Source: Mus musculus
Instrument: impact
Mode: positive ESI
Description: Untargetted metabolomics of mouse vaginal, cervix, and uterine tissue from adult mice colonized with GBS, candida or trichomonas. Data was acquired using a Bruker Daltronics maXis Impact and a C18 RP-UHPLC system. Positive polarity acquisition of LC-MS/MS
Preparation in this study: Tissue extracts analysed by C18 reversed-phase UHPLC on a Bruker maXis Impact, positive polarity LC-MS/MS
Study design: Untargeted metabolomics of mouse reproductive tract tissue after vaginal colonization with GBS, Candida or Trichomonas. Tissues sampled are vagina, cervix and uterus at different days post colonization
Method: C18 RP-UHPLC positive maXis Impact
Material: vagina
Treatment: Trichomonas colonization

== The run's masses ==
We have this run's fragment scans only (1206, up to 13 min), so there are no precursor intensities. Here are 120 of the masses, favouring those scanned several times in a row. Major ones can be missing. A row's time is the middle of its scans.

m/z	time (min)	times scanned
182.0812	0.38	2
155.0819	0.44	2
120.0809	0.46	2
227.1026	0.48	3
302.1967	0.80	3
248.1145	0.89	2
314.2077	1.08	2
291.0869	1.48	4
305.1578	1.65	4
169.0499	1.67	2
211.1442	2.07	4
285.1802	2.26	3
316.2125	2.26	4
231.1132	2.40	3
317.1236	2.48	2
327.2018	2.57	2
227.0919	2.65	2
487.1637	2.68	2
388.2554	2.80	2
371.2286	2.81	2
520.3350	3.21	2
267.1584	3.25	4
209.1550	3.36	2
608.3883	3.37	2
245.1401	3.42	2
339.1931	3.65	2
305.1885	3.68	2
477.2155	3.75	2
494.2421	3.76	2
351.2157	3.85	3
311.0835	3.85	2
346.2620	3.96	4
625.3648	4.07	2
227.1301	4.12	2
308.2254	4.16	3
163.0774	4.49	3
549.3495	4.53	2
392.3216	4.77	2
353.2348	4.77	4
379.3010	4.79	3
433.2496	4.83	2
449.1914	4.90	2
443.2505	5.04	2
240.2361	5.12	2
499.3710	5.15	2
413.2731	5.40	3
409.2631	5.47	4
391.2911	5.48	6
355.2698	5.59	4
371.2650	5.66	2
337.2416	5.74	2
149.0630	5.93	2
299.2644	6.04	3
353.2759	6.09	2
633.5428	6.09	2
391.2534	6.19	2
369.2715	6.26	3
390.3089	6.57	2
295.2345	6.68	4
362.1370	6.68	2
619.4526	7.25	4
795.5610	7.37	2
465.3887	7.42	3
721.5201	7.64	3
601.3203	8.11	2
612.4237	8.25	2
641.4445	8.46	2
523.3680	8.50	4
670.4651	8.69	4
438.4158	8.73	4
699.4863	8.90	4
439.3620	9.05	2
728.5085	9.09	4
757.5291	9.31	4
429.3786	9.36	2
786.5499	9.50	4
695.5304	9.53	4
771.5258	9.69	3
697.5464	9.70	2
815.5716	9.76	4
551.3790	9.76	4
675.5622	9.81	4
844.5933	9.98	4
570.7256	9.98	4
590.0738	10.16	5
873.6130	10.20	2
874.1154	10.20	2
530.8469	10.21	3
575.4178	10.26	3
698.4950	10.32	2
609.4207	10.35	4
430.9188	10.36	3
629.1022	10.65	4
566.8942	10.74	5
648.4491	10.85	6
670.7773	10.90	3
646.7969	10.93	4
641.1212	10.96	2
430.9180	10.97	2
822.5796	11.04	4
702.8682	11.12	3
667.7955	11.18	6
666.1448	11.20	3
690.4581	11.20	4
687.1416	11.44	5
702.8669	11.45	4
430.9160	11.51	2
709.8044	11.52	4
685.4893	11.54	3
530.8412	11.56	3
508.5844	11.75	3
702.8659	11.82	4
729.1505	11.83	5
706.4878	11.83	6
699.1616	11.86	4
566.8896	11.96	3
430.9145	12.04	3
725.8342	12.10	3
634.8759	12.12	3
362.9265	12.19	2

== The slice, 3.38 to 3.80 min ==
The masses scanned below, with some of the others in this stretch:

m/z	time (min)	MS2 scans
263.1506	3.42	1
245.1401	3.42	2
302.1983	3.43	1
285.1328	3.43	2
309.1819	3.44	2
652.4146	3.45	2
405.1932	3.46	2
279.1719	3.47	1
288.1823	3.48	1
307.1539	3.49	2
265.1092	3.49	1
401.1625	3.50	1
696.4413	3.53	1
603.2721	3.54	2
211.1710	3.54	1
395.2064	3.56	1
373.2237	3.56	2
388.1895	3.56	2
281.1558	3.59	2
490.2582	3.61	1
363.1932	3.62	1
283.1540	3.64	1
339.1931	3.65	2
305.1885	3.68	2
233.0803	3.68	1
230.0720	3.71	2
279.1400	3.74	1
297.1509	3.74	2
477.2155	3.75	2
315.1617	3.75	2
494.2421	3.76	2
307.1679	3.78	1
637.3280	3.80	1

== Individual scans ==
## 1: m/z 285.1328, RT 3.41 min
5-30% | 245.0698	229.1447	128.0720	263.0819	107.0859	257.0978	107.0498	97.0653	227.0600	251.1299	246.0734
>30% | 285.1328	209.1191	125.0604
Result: The ion is C12H22NaO6+. This ion alone may not settle the call.

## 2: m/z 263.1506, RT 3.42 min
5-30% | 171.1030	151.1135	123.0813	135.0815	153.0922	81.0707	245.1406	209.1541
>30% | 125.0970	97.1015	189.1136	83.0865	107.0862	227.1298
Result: Likely the lipid MG 9:1;O2 (C12H22O6, [M+H]+).
Fragment ions: 81.0707 = C6H9+; 83.0865 = C6H11+; 97.1015 = C7H13+; 107.0862 = C8H11+; 123.0813 = C8H11O+; 125.0970 = C8H13O+; 135.0815 = C9H11O+; 153.0922 = C9H13O2+

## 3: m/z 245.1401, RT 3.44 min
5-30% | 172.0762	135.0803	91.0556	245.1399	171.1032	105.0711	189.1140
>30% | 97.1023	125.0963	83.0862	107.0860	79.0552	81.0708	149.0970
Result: Appears at about the same time as scan 2, and the two masses fit one molecule, C12H22O6, as [M+H]+ there and [M+H-H2O]+ here. The ion is then C12H21O5+.
Fragment ions: 79.0552 = C6H7+; 81.0708 = C6H9+; 83.0862 = C6H11+; 97.1023 = C7H13+; 107.0860 = C8H11+; 125.0963 = C8H13O+; 135.0803 = C9H11O+; 149.0970 = C10H13O+; 245.1399 = C12H21O5+ precursor

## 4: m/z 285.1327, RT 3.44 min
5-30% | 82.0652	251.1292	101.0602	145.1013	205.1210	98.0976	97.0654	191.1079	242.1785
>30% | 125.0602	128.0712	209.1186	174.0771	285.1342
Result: Elutes with scan 2, and together they fit one molecule, C12H22O6, as [M+H]+ there and [M+Na]+ here. That would make the ion C12H22NaO6+.

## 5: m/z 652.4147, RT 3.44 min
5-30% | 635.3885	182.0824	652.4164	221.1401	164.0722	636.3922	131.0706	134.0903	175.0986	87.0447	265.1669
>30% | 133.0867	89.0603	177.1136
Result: The ion is C28H62NO15+.
Fragment ions: 87.0447 = C4H7O2+; 89.0603 = C4H9O2+; 131.0706 = C6H11O3+; 133.0867 = C6H13O3+; 182.0824 = C9H12NO3+; 635.3885 = C28H59O15+; 652.4164 = C28H62NO15+ precursor

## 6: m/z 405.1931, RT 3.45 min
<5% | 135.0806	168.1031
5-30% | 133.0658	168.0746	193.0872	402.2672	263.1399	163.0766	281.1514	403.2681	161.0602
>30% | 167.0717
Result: The ion is C22H29O7+. A better scan would help confirm this.

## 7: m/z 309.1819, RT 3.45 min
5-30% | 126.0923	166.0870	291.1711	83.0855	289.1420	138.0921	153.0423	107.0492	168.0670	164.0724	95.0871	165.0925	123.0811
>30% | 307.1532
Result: Tentative composition C16H25N2O4+. The call may need more than this one scan.

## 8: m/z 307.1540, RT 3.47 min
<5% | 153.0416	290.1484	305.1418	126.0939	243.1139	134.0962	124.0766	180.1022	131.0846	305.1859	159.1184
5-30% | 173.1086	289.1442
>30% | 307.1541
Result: Precursor loses H2O to 289.1442. By mass alone: 134.0962 C9H12N+, 124.0766 C7H10NO+.

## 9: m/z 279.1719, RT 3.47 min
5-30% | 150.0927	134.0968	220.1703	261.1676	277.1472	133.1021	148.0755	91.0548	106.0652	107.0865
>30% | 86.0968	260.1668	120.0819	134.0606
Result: By mass alone: 134.0968 C9H12N+, 133.1021 C10H13+, 106.0652 C7H8N+, 91.0548 C7H7+, 86.0968 C5H12N+. Often a marker: 86.0968 (leucine or isoleucine immonium); isomers are possible.

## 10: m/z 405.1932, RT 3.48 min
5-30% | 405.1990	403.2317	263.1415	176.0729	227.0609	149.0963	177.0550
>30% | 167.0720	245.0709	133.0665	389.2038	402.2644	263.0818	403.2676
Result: The ion is C22H29O7+. A better scan would help confirm this. Some main peaks are unassigned, so the spectrum may be mixed.

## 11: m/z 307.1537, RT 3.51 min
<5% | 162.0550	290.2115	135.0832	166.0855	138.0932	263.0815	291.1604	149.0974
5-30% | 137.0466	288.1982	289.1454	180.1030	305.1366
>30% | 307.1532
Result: Tentative composition C17H23O5+. A better scan would help confirm this.

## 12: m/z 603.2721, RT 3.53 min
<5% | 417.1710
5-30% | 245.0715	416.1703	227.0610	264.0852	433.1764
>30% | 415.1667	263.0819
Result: Tentative formulas, best first: C34H39N2O8+ 0.19.

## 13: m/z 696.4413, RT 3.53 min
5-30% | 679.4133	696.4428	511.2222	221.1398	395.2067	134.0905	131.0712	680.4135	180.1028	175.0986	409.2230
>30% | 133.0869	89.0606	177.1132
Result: [M+NH4]+ of C30H62O16, probably HO-PEG15-OH, OCCOCCOCCOCCOCCOCCOCCOCCOCCOCCOCCOCCOCCOCCOCCO. A better scan would help confirm this.
Candidates for C30H62O16 [M+NH4]+, with the chance of each: HO-PEG15-OH, OCCOCCOCCOCCOCCOCCOCCOCCOCCOCCOCCOCCOCCOCCOCCO, p=73%; none of these, p=27%
Fragment ions: 89.0606 = C4H9O2+ (piece *CCOCCO); 131.0712 = C6H11O3+; 133.0869 = C6H13O3+ (piece *CCOCCOCCO); 177.1132 = C8H17O4+ (piece *CCOCCOCCOCCO); 180.1028 = C10H14NO2+; 511.2222 = C18H39O16+; 679.4133 = C30H63O16+; 696.4428 = C30H66NO16+ precursor

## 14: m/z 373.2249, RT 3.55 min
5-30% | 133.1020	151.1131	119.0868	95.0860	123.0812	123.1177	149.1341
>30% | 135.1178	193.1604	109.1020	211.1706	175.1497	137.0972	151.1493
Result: Likely formula C19H32O7 ([M+H]+, ion C19H33O7+).
Candidates for C19H32O7 [M+H]+, with the chance of each: CC1=CC(=O)CC(C)(C)C1CCC(C)OC1OC(CO)C(O)C(O)C1O, p=12%; none of these, p=88%
Fragment ions: 95.0860 = C7H11+; 109.1020 = C8H13+; 123.0812 = C8H11O+; 123.1177 = C9H15+; 133.1020 = C10H13+; 135.1178 = C10H15+; 137.0972 = C9H13O+; 151.1493 = C11H19+; 211.1706 = C13H23O2+

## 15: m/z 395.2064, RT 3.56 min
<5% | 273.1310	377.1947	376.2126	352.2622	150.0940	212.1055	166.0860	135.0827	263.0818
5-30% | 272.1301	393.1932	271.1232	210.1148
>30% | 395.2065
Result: Comes out with scan 14, and together they fit one molecule, C19H32O7, as [M+H]+ there and [M+Na]+ here. So this ion is probably C19H32NaO7+.

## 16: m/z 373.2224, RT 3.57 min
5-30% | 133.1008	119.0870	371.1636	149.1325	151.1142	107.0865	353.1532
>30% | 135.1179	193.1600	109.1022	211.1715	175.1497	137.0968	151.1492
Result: Tentative composition C19H33O7+. The call may need more than this one scan.
Fragment ions: 107.0865 = C8H11+; 109.1022 = C8H13+; 133.1008 = C10H13+; 135.1179 = C10H15+; 137.0968 = C9H13O+; 149.1325 = C11H17+; 151.1492 = C11H19+; 193.1600 = C13H21O+

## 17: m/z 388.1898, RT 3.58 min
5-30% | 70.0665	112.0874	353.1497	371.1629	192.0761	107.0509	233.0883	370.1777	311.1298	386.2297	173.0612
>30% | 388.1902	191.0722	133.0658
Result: Precursor loses NH3 to 371.1629, H2O to 370.1777.

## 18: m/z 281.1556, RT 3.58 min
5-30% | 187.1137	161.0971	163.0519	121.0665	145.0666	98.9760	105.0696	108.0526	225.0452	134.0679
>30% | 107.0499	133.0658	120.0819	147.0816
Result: By mass alone: 107.0499 C7H7O+, 105.0696 C8H9+.

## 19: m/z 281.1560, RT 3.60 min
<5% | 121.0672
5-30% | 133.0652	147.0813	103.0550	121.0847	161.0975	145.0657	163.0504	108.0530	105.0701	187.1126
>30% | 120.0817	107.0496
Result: By mass alone: 107.0496 C7H7O+, 105.0701 C8H9+, 103.0550 C8H7+.

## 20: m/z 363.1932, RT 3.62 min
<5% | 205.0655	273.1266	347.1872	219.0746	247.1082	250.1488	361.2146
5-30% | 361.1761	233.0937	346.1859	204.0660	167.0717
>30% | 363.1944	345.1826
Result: Precursor loses H2O to 345.1826.

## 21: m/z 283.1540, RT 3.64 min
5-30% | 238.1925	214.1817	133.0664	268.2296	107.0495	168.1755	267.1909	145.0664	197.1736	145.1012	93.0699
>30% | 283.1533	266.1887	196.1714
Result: By mass alone: 145.1012 C11H13+, 107.0495 C7H7O+, 93.0699 C7H9+.

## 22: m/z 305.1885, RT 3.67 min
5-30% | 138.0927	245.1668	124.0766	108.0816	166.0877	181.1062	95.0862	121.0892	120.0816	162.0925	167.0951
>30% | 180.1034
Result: Precursor loses C2H4O2 to 245.1668. By mass alone: 124.0766 C7H10NO+, 120.0816 C8H10N+, 108.0816 C7H10N+, 95.0862 C7H11+.

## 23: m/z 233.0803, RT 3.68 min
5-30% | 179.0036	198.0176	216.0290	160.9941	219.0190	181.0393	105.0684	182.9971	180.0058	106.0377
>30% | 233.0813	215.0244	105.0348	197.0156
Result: No confident match or formula.

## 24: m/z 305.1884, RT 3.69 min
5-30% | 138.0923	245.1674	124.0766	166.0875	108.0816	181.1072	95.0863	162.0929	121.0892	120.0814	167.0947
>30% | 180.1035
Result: The ion is C17H25N2O3+.

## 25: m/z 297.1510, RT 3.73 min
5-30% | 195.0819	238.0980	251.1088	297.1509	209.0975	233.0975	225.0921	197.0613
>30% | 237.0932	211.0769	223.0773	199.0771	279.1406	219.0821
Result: Reads as metal adduct ion. A better scan would help confirm this.

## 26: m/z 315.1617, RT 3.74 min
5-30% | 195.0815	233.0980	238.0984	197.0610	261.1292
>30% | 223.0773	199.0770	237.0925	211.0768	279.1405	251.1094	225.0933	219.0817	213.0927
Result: Precursor loses 2 H2O to 279.1405, 3 H2O to 261.1292.

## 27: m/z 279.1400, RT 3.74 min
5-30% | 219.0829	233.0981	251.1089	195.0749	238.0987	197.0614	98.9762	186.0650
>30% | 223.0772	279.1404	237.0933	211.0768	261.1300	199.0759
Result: Precursor loses H2O to 261.1300, C3H6 to 237.0933, C4H8 to 223.0772, C5H8 to 211.0768.

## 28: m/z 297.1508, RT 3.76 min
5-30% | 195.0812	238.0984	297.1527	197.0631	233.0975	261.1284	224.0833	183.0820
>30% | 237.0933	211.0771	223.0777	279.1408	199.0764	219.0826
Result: Precursor loses H2O to 279.1408, 2 H2O to 261.1284.

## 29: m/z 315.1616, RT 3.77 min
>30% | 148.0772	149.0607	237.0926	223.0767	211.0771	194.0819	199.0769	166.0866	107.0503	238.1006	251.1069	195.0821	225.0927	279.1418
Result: Tentative composition C19H23O4+. A better scan would help confirm this.

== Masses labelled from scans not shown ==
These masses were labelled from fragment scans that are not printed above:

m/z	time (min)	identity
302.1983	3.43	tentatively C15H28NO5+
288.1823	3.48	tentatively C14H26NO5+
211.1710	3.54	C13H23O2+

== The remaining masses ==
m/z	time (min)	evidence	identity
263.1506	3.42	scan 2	likely MG 9:1;O2, C12H22O6 [M+H]+
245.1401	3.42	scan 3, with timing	probably [M+H-H2O]+ of the molecule that gives 263.1506 (likely MG 9:1;O2)
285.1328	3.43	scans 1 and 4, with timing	probably [M+Na]+ of the molecule that gives 263.1506 (likely MG 9:1;O2)
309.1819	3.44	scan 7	tentatively C16H25N2O4+
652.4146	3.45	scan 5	C28H62NO15+, in a PEG-type series, so probably a contaminant
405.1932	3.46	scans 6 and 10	probably C22H29O7+
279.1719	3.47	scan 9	no label
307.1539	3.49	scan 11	tentatively C17H23O5+
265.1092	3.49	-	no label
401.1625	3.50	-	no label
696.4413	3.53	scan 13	likely HO-PEG15-OH, C30H62O16 [M+NH4]+, usually a lab contaminant
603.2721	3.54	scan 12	no label
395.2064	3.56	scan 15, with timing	probably [M+Na]+ of the molecule that gives 373.2237 (C19H32O7)
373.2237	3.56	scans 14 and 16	probably C19H32O7 [M+H]+
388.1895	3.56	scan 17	no label
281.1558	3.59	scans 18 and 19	no label
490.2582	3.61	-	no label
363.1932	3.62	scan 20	no label
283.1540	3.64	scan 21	no label
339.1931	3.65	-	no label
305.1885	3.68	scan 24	probably C17H25N2O3+
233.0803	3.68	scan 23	no label
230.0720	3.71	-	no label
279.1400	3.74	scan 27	no label
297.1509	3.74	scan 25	probably a metal adduct ion
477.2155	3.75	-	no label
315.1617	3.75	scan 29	tentatively C19H23O4+
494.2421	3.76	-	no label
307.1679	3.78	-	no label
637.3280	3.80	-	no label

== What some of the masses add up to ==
- At 3.42 min, 3 masses probably come from one molecule, likely MG 9:1;O2 (C12H22O6): 263.1506 [M+H]+, 285.1328 [M+Na]+ and 245.1401 [M+H-H2O]+.
- At 3.56 min, 2 masses probably come from one molecule, C19H32O7: 373.2237 [M+H]+ and 395.2064 [M+Na]+.